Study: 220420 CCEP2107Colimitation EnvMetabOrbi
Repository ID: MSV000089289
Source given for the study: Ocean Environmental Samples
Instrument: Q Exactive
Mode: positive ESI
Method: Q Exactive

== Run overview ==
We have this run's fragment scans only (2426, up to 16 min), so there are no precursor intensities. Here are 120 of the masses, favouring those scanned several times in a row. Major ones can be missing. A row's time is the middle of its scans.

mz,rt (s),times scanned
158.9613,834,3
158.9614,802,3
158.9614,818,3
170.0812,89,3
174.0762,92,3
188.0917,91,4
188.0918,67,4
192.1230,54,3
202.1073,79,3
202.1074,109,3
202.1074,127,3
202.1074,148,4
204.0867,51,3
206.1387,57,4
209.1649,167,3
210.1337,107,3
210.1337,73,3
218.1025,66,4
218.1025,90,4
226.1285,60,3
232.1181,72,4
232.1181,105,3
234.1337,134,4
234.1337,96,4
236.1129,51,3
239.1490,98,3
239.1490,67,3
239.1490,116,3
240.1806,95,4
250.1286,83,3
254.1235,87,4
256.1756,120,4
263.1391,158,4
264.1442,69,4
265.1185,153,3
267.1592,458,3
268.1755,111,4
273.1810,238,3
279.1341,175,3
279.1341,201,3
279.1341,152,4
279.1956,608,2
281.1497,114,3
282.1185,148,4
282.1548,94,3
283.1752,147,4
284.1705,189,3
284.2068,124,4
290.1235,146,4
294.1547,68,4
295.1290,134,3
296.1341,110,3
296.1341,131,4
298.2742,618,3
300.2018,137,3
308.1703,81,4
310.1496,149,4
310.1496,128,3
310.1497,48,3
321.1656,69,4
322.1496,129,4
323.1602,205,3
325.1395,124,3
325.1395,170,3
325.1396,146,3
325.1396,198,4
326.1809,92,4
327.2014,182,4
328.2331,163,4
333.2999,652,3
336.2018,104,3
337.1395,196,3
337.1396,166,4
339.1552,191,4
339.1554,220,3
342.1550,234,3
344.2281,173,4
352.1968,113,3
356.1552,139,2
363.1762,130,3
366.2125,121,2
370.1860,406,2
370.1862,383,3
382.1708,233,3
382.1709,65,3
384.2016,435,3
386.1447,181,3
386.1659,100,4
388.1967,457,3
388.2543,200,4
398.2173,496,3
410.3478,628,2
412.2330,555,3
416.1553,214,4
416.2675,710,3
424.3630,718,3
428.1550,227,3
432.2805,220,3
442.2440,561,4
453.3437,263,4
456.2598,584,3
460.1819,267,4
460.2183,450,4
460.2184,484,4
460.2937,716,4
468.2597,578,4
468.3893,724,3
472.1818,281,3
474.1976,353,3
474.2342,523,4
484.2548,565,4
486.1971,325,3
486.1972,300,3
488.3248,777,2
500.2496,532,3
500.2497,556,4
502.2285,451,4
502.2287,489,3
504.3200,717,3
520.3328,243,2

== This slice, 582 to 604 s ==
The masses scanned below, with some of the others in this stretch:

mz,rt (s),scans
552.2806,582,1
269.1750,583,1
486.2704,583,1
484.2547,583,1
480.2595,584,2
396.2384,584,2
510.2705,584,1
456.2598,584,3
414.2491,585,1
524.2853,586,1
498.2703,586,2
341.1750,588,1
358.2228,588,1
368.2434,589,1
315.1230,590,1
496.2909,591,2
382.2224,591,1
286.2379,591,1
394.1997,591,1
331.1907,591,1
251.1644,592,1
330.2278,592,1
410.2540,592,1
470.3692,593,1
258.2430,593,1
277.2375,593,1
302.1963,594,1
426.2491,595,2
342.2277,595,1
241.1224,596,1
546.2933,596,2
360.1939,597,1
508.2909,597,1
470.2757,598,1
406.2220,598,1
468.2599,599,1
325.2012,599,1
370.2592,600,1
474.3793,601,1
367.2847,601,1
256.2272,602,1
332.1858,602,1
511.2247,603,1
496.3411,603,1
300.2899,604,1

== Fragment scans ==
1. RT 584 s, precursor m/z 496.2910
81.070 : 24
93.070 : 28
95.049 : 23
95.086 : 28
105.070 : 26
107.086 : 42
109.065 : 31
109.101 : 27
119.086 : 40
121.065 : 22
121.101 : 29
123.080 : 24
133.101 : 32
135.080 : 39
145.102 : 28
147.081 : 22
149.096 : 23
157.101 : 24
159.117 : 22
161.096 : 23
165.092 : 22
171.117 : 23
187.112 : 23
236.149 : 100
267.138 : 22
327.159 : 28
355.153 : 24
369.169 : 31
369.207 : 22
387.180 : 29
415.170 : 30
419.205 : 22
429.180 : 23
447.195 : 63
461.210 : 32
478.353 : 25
Ion formula probably C26H42NO8+. (p = 0.81).
Fragment ions: 369.207 C23H29O4+; 267.138 C18H19O2+; 236.149 C10H22NO5+; 187.112 C13H15O+; 171.117 C13H15+; 165.092 C10H13O2+; 161.096 C11H13O+; 159.117 C12H15+; 157.101 C12H13+; 149.096 C10H13O+; 147.081 C10H11O+; 145.102 C11H13+; 135.080 C9H11O+; 133.101 C10H13+; 123.080 C8H11O+; 121.101 C9H13+; 121.065 C8H9O+; 119.086 C9H11+; 109.101 C8H13+; 109.065 C7H9O+; 107.086 C8H11+; 105.070 C8H9+; 95.086 C7H11+; 95.049 C6H7O+; 93.070 C7H9+; 81.070 C6H9+

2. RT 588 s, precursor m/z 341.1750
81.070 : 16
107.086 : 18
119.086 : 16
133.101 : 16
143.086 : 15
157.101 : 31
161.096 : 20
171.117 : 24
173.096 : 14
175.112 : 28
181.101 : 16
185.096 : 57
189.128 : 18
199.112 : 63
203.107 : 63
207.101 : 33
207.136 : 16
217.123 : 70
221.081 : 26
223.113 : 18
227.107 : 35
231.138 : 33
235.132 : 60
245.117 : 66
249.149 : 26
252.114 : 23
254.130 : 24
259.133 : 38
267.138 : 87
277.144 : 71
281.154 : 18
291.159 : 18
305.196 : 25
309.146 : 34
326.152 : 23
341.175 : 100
Ion formula C21H25O4+; adduct and structure open. (p = 1.00).
Fragment ions: 341.175 C21H25O4+ (precursor); 326.152 C20H22O4+•; 291.159 C17H23O4+ loss of C4H2; 281.154 C19H21O2+ loss of C2H4O2; 277.144 C16H21O4+ loss of C5H4; 267.138 C18H19O2+ loss of C3H6O2; 259.133 C16H19O3+ loss of C5H6O; 254.130 C17H18O2+•; 252.114 C17H16O2+•; 249.149 C15H21O3+ loss of C6H4O; 245.117 C15H17O3+ loss of C6H8O; 231.138 C15H19O2+; 227.107 C15H15O2+; 223.113 C16H15O+; 221.081 C12H13O4+; 217.123 C14H17O2+; 207.101 C12H15O3+; 203.107 C13H15O2+; 199.112 C14H15O+; 189.128 C13H17O+; 185.096 C13H13O+; 181.101 C14H13+; 175.112 C12H15O+; 173.096 C12H13O+; 171.117 C13H15+; 161.096 C11H13O+; 157.101 C12H13+; 143.086 C11H11+; 133.101 C10H13+; 119.086 C9H11+; 107.086 C8H11+; 81.070 C6H9+

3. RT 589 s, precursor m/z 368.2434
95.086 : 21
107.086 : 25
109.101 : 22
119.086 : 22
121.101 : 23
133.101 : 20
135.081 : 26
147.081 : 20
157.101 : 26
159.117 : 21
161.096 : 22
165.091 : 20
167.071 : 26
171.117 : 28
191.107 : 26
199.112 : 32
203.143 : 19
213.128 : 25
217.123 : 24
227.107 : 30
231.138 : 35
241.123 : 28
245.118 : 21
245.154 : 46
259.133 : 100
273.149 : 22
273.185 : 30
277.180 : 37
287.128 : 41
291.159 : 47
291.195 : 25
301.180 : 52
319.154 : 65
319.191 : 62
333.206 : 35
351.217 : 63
Ion C20H34NO5+, likely [M+NH4]+ of C20H30O5; structure open. (p = 0.99).
Fragment ions: 351.217 C20H31O5+ loss of NH3; 333.206 C20H29O4+ loss of H2O + NH3; 319.191 C19H27O4+; 301.180 C19H25O3+; 291.195 C18H27O3+ loss of C2H7NO2; 291.159 C17H23O4+; 277.180 C17H25O3+ loss of C3H9NO2; 273.185 C18H25O2+; 273.149 C17H21O3+; 203.143 C14H19O+; 199.112 C14H15O+; 191.107 C12H15O2+; 171.117 C13H15+; 167.071 C9H11O3+; 165.091 C10H13O2+; 161.096 C11H13O+; 159.117 C12H15+; 157.101 C12H13+; 147.081 C10H11O+; 135.081 C9H11O+; 133.101 C10H13+; 121.101 C9H13+; 119.086 C9H11+; 109.101 C8H13+; 107.086 C8H11+; 95.086 C7H11+

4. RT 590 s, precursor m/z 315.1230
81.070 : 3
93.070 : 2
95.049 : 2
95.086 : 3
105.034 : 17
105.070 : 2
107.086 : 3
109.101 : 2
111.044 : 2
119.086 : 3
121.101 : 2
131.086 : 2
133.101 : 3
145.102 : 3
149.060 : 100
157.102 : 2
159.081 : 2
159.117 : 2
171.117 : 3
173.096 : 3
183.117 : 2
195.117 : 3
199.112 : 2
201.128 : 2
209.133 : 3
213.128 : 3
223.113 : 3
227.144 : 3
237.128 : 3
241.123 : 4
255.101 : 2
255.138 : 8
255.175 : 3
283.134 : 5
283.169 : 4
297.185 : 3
Likely Diethylene glycol dibenzoate, O=C(OCCOCCOC(=O)c1ccccc1)c1ccccc1 or a close isomer (C18H18O5, [M+H]+). (p = 0.77).
Chance of each structure for C18H18O5 [M+H]+: Diethylene glycol dibenzoate, O=C(OCCOCCOC(=O)c1ccccc1)c1ccccc1: 0.30; none of these: 0.70
Fragment ions: 149.060 C9H9O2+; 105.034 C7H5O+

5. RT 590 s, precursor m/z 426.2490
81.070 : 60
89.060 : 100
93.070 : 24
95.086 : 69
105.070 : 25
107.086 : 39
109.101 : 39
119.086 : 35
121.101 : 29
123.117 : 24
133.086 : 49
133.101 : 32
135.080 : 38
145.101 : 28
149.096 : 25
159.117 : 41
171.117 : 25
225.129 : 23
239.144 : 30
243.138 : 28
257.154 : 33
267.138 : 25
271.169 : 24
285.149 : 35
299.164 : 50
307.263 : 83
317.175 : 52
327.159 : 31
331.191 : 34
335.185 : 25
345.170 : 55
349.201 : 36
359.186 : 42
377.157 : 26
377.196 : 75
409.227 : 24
Ion C22H36NO7+, likely [M+NH4]+ of C22H32O7; structure open. (p = 0.95).
Fragment ions: 377.196 C21H29O6+; 359.186 C21H27O5+; 349.201 C20H29O5+ loss of C2H7NO2; 345.170 C20H25O5+; 335.185 C19H27O5+ loss of C3H9NO2; 331.191 C20H27O4+; 327.159 C20H23O4+; 317.175 C19H25O4+; 307.263 C20H35O2+; 299.164 C19H23O3+; 171.117 C13H15+; 159.117 C12H15+; 149.096 C10H13O+; 145.101 C11H13+; 135.080 C9H11O+; 133.101 C10H13+; 133.086 C6H13O3+; 123.117 C9H15+; 121.101 C9H13+; 119.086 C9H11+; 109.101 C8H13+; 107.086 C8H11+; 105.070 C8H9+; 95.086 C7H11+; 93.070 C7H9+; 89.060 C4H9O2+; 81.070 C6H9+

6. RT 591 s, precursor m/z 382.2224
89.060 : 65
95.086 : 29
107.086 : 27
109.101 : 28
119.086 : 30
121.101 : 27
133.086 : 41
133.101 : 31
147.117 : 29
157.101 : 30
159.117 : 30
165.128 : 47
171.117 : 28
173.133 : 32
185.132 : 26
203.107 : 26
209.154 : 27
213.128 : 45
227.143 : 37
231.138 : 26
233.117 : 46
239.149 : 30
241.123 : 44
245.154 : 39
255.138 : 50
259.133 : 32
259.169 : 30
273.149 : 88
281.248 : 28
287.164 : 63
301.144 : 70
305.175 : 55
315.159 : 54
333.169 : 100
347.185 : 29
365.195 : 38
Ion C20H32NO6+, likely [M+NH4]+ of C20H28O6; structure open. (p = 0.96).
Fragment ions: 365.195 C20H29O6+ loss of NH3; 347.185 C20H27O5+ loss of H2O + NH3; 333.169 C19H25O5+; 315.159 C19H23O4+; 305.175 C18H25O4+ loss of C2H7NO2; 301.144 C18H21O4+; 287.164 C18H23O3+; 273.149 C17H21O3+; 259.169 C17H23O2+; 255.138 C17H19O2+; 245.154 C16H21O2+; 239.149 C10H23O6+; 233.117 C14H17O3+; 231.138 C15H19O2+; 209.154 C13H21O2+; 203.107 C13H15O2+; 185.132 C14H17+; 173.133 C13H17+; 171.117 C13H15+; 165.128 C11H17O+; 159.117 C12H15+; 157.101 C12H13+; 147.117 C11H15+; 133.101 C10H13+; 133.086 C6H13O3+; 121.101 C9H13+; 119.086 C9H11+; 109.101 C8H13+; 107.086 C8H11+; 95.086 C7H11+; 89.060 C4H9O2+

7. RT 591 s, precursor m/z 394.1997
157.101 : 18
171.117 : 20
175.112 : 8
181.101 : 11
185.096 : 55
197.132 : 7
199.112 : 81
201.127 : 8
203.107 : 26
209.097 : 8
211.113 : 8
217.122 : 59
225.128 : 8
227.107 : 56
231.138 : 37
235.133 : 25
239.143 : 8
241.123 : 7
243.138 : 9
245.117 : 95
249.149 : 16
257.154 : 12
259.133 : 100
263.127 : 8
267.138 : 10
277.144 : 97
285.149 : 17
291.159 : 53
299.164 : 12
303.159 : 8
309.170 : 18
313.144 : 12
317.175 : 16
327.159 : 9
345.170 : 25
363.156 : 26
Probably not a sample metabolite as such: calcium adduct ion, CaC15H34N2O7+. (p = 0.56)

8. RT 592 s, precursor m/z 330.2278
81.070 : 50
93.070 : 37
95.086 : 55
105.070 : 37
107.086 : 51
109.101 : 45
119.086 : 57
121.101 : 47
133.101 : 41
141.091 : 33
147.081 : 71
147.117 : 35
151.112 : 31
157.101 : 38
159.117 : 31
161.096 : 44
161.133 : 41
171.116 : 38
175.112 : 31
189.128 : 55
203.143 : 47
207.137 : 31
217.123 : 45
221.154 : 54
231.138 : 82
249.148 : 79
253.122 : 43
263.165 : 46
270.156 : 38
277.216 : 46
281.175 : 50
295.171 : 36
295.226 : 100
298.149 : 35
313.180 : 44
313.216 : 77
Ion C17H32NO5+, likely [M+NH4]+ of C17H28O5; structure open. A better scan would help confirm this. (p = 0.73).
Fragment ions: 281.175 C16H25O4+; 263.165 C16H23O3+; 249.148 C15H21O3+; 231.138 C15H19O2+; 221.154 C14H21O2+; 217.123 C14H17O2+; 203.143 C14H19O+; 175.112 C12H15O+; 171.116 C13H15+; 161.133 C12H17+; 161.096 C11H13O+; 159.117 C12H15+; 157.101 C12H13+; 151.112 C10H15O+; 147.117 C11H15+; 147.081 C10H11O+; 141.091 C8H13O2+; 133.101 C10H13+; 121.101 C9H13+; 119.086 C9H11+; 109.101 C8H13+; 107.086 C8H11+; 105.070 C8H9+; 95.086 C7H11+; 93.070 C7H9+; 81.070 C6H9+

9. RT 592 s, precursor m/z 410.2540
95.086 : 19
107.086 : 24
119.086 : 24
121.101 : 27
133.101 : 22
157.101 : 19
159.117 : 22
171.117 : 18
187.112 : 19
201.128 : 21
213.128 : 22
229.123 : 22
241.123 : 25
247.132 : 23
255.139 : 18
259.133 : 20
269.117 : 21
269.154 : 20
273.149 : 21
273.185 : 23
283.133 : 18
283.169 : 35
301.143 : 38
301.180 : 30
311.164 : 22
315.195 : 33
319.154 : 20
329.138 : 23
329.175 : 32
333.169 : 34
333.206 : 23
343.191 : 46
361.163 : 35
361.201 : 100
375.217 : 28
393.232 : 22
Ion C22H36NO6+, likely [M+NH4]+ of C22H32O6; structure open. (p = 0.99).
Fragment ions: 375.217 C22H31O5+ loss of H2O + NH3; 361.201 C21H29O5+; 343.191 C21H27O4+; 333.206 C20H29O4+ loss of C2H7NO2; 333.169 C19H25O5+; 329.175 C20H25O4+; 315.195 C20H27O3+; 311.164 C20H23O3+; 301.180 C19H25O3+; 283.169 C19H23O2+; 273.185 C18H25O2+; 213.128 C15H17O+; 201.128 C14H17O+; 187.112 C13H15O+; 171.117 C13H15+; 159.117 C12H15+; 157.101 C12H13+; 133.101 C10H13+; 121.101 C9H13+; 119.086 C9H11+; 107.086 C8H11+; 95.086 C7H11+

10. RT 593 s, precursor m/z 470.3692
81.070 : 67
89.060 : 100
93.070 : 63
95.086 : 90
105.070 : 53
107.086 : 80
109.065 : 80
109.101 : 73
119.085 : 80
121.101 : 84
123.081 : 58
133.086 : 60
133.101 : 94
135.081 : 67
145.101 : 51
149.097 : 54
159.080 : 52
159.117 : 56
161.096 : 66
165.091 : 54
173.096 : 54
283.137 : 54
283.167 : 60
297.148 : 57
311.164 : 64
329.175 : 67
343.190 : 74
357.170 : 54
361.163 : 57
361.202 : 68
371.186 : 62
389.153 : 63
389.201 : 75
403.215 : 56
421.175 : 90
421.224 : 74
Ion C23H52NO8+, likely [M+NH4]+ of C23H48O8; structure open. A better scan would help confirm this. (p = 0.89).
Chance of each structure for C23H48O8 [M+NH4]+: CCCCCCCCCOCCOCCOCCOCCOCCOCCOCCO: 0.18; none of these: 0.82
Fragment ions: 173.096 C12H13O+; 165.091 C10H13O2+; 161.096 C11H13O+; 159.117 C12H15+; 159.080 C11H11O+; 149.097 C10H13O+; 145.101 C11H13+; 135.081 C9H11O+; 133.101 C10H13+; 133.086 C6H13O3+; 123.081 C8H11O+; 121.101 C9H13+; 119.085 C9H11+; 109.101 C8H13+; 109.065 C7H9O+; 107.086 C8H11+; 105.070 C8H9+; 95.086 C7H11+; 93.070 C7H9+; 89.060 C4H9O2+; 81.070 C6H9+

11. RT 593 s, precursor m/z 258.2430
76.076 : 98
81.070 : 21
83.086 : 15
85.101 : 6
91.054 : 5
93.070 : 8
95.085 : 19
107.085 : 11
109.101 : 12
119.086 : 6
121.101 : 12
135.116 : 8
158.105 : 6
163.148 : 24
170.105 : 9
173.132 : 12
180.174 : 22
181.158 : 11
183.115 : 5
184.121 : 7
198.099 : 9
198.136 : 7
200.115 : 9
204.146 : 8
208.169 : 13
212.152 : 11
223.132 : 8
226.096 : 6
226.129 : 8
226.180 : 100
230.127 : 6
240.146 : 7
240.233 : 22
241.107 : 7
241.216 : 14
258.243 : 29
Ion C15H32NO2+, likely [M+H]+ of C15H31NO2; structure open. (p = 0.95).
Fragment ions: 258.243 C15H32NO2+ (precursor); 241.216 C15H29O2+ loss of NH3; 240.233 C15H30NO+ loss of H2O; 181.158 C12H21O+; 180.174 C12H22N+; 163.148 C12H19+; 135.116 C10H15+; 121.101 C9H13+; 119.086 C9H11+; 109.101 C8H13+; 107.085 C8H11+; 95.085 C7H11+; 93.070 C7H9+; 91.054 C7H7+; 85.101 C6H13+; 83.086 C6H11+; 81.070 C6H9+; 76.076 C3H10NO+

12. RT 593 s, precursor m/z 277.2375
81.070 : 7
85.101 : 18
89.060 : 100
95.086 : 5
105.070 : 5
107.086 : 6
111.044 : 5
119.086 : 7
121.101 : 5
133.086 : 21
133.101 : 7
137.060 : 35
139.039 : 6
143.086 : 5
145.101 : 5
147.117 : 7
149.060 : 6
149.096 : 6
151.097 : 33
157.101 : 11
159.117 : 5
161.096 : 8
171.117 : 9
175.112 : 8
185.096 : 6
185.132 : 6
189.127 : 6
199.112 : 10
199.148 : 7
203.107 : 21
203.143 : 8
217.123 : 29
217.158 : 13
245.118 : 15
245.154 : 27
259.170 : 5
[M+H]+ of C15H32O4; a weak lead is 2-[2-(2-nonoxyethoxy)ethoxy]ethanol, CCCCCCCCCOCCOCCOCCO or something close to it. (p = 0.51).
Chance of each structure for C15H32O4 [M+H]+: 2-[2-(2-nonoxyethoxy)ethoxy]ethanol, CCCCCCCCCOCCOCCOCCO: 0.25; none of these: 0.75
Fragment ions: 151.097 C6H15O4+; 147.117 C11H15+; 133.101 C10H13+; 121.101 C9H13+; 119.086 C9H11+; 107.086 C8H11+; 105.070 C8H9+; 95.086 C7H11+; 85.101 C6H13+; 81.070 C6H9+

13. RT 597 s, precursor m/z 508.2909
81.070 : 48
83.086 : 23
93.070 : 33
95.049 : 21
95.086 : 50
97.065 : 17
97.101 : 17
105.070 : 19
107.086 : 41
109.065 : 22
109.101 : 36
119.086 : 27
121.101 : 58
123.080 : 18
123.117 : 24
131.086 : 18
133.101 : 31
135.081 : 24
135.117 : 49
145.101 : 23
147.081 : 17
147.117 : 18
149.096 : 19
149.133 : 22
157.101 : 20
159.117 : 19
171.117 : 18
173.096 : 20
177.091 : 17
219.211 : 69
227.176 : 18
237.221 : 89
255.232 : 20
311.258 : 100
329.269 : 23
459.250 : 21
Ion formula probably C27H42NO8+. (p = 0.81).
Fragment ions: 329.269 C19H37O4+; 311.258 C19H35O3+; 255.232 C16H31O2+; 237.221 C16H29O+; 219.211 C16H27+; 177.091 C11H13O2+; 173.096 C12H13O+; 171.117 C13H15+; 159.117 C12H15+; 157.101 C12H13+; 149.133 C11H17+; 149.096 C10H13O+; 147.117 C11H15+; 147.081 C10H11O+; 145.101 C11H13+; 135.117 C10H15+; 135.081 C9H11O+; 133.101 C10H13+; 131.086 C10H11+; 123.117 C9H15+; 123.080 C8H11O+; 121.101 C9H13+; 119.086 C9H11+; 109.101 C8H13+; 109.065 C7H9O+; 107.086 C8H11+; 105.070 C8H9+; 97.101 C7H13+; 97.065 C6H9O+; 95.086 C7H11+; 95.049 C6H7O+; 93.070 C7H9+; 83.086 C6H11+; 81.070 C6H9+

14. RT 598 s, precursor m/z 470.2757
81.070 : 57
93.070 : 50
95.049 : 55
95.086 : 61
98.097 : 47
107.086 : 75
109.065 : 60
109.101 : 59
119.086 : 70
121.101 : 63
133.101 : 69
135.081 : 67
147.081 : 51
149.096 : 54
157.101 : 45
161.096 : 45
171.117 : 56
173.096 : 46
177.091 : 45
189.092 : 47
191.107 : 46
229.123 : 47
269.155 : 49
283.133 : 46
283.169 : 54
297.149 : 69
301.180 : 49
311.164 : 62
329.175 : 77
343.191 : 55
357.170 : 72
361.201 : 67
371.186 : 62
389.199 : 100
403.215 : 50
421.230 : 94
Ion formula C24H40NO8+; adduct and structure open. (p = 0.99).
Fragment ions: 371.186 C22H27O5+; 361.201 C21H29O5+; 357.170 C21H25O5+; 343.191 C21H27O4+; 229.123 C15H17O2+; 191.107 C12H15O2+; 189.092 C12H13O2+; 177.091 C11H13O2+; 173.096 C12H13O+; 171.117 C13H15+; 161.096 C11H13O+; 157.101 C12H13+; 149.096 C10H13O+; 147.081 C10H11O+; 135.081 C9H11O+; 133.101 C10H13+; 121.101 C9H13+; 119.086 C9H11+; 109.101 C8H13+; 109.065 C7H9O+; 107.086 C8H11+; 95.086 C7H11+; 95.049 C6H7O+; 93.070 C7H9+; 81.070 C6H9+

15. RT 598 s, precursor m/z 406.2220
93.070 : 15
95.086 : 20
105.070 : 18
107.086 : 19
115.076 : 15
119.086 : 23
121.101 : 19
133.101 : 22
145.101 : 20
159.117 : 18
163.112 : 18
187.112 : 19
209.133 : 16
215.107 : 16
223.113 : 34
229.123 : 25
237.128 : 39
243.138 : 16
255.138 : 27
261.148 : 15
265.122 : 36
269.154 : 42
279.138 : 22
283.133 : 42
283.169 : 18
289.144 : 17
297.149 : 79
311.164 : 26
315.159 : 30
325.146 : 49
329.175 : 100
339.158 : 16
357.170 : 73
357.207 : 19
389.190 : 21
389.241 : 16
Ion C22H32NO6+, likely [M+NH4]+ of C22H28O6; structure open. (p = 0.81).
Fragment ions: 357.170 C21H25O5+; 339.158 C21H23O4+; 329.175 C20H25O4+ loss of C2H7NO2; 315.159 C19H23O4+ loss of C3H9NO2; 311.164 C20H23O3+; 297.149 C19H21O3+; 289.144 C17H21O4+; 283.169 C19H23O2+; 279.138 C19H19O2+; 269.154 C18H21O2+; 261.148 C16H21O3+; 255.138 C17H19O2+; 243.138 C16H19O2+; 229.123 C15H17O2+; 223.113 C16H15O+; 215.107 C14H15O2+; 209.133 C16H17+; 187.112 C13H15O+; 163.112 C11H15O+; 159.117 C12H15+; 145.101 C11H13+; 133.101 C10H13+; 121.101 C9H13+; 119.086 C9H11+; 115.076 C6H11O2+; 107.086 C8H11+; 105.070 C8H9+; 95.086 C7H11+; 93.070 C7H9+

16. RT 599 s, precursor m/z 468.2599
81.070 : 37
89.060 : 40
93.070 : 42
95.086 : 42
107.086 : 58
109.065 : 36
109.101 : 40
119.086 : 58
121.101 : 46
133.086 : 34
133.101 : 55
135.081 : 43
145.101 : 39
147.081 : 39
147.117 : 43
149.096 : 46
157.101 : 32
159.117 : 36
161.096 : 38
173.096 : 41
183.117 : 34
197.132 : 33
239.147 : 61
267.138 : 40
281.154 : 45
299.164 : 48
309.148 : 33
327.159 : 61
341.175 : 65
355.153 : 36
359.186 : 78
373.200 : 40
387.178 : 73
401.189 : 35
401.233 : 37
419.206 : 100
Ion C24H38NO8+, likely [M+NH4]+ of C24H34O8; structure open. (p = 0.96).
Fragment ions: 419.206 C23H31O7+; 373.200 C22H29O5+; 359.186 C21H27O5+; 355.153 C21H23O5+; 341.175 C21H25O4+; 197.132 C15H17+; 183.117 C14H15+; 173.096 C12H13O+; 161.096 C11H13O+; 159.117 C12H15+; 157.101 C12H13+; 149.096 C10H13O+; 147.117 C11H15+; 147.081 C10H11O+; 145.101 C11H13+; 135.081 C9H11O+; 133.101 C10H13+; 133.086 C6H13O3+; 121.101 C9H13+; 119.086 C9H11+; 109.101 C8H13+; 109.065 C7H9O+; 107.086 C8H11+; 95.086 C7H11+; 93.070 C7H9+; 89.060 C4H9O2+; 81.070 C6H9+

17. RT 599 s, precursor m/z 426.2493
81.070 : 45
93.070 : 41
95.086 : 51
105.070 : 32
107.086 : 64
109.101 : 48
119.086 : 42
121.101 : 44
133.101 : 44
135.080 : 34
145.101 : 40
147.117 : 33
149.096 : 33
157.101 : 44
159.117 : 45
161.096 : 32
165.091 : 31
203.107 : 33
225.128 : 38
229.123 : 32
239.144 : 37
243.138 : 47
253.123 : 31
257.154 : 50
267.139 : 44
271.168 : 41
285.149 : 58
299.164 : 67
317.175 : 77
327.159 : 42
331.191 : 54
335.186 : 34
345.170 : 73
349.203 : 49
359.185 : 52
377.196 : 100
Ion C22H36NO7+, likely [M+NH4]+ of C22H32O7; structure open. (p = 0.95).
Fragment ions: 377.196 C21H29O6+; 359.185 C21H27O5+; 345.170 C20H25O5+; 335.186 C19H27O5+ loss of C3H9NO2; 331.191 C20H27O4+; 327.159 C20H23O4+; 317.175 C19H25O4+; 299.164 C19H23O3+; 229.123 C15H17O2+; 225.128 C16H17O+; 203.107 C13H15O2+; 165.091 C10H13O2+; 161.096 C11H13O+; 159.117 C12H15+; 157.101 C12H13+; 149.096 C10H13O+; 147.117 C11H15+; 145.101 C11H13+; 135.080 C9H11O+; 133.101 C10H13+; 121.101 C9H13+; 119.086 C9H11+; 109.101 C8H13+; 107.086 C8H11+; 105.070 C8H9+; 95.086 C7H11+; 93.070 C7H9+; 81.070 C6H9+

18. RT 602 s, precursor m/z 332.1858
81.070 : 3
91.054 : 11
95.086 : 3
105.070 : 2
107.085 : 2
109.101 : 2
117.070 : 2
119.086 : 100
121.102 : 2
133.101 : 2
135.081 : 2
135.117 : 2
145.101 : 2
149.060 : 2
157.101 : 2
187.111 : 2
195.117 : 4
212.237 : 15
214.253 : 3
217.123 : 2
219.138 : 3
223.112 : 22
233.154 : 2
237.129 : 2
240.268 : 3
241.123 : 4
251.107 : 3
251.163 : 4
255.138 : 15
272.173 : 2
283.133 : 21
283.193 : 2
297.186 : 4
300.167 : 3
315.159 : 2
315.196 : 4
Ion C19H26NO4+, likely [M+NH4]+ of C19H22O4; structure open. (p = 0.97).
Fragment ions: 283.133 C18H19O3+; 255.138 C17H19O2+ loss of C2H7NO2; 223.112 C16H15O+; 119.086 C9H11+; 91.054 C7H7+

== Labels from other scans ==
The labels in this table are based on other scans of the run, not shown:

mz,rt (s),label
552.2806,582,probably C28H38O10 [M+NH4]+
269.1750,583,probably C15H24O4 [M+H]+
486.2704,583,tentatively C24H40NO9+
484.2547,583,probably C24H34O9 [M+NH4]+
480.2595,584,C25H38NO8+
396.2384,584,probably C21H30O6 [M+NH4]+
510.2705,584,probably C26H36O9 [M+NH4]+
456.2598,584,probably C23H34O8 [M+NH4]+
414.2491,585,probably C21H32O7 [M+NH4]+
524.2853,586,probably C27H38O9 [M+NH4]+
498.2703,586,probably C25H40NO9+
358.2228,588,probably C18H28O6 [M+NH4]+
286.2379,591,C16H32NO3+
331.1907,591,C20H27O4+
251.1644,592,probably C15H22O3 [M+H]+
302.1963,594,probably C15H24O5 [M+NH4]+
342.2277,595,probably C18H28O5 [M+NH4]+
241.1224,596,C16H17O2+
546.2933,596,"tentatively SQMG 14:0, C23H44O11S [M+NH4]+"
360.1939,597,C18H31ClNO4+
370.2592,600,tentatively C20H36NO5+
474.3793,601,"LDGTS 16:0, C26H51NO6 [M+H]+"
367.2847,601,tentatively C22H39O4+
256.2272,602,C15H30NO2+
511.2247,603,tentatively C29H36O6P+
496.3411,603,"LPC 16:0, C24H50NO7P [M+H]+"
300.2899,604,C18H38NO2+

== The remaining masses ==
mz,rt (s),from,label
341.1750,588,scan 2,C21H25O4+
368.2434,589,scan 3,probably C20H30O5 [M+NH4]+
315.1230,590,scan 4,"likely Diethylene glycol dibenzoate or an isomer, C18H18O5 [M+H]+, usually a lab contaminant"
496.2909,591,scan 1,tentatively C26H42NO8+
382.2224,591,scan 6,probably C20H28O6 [M+NH4]+
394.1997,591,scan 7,probably a calcium adduct ion
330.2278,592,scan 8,probably C17H28O5 [M+NH4]+
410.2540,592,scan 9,probably C22H32O6 [M+NH4]+
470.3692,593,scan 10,probably C23H48O8 [M+NH4]+
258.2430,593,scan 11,probably C15H31NO2 [M+H]+
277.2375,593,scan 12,"tentatively 2-[2-(2-nonoxyethoxy)ethoxy]ethanol or an isomer, C15H32O4 [M+H]+, usually a lab contaminant"
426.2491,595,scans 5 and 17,probably C22H32O7 [M+NH4]+
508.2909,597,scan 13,tentatively C27H42NO8+
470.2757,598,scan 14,C24H40NO8+
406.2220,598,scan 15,probably C22H28O6 [M+NH4]+
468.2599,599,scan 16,probably C24H34O8 [M+NH4]+
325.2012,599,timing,probably [M+H]+ of the molecule that gives 342.2277 (C18H28O5)
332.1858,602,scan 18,probably C19H22O4 [M+NH4]+

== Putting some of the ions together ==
- At 595 s, 2 masses probably come from one molecule, C18H28O5: 342.2277 [M+NH4]+ and 325.2012 [M+H]+.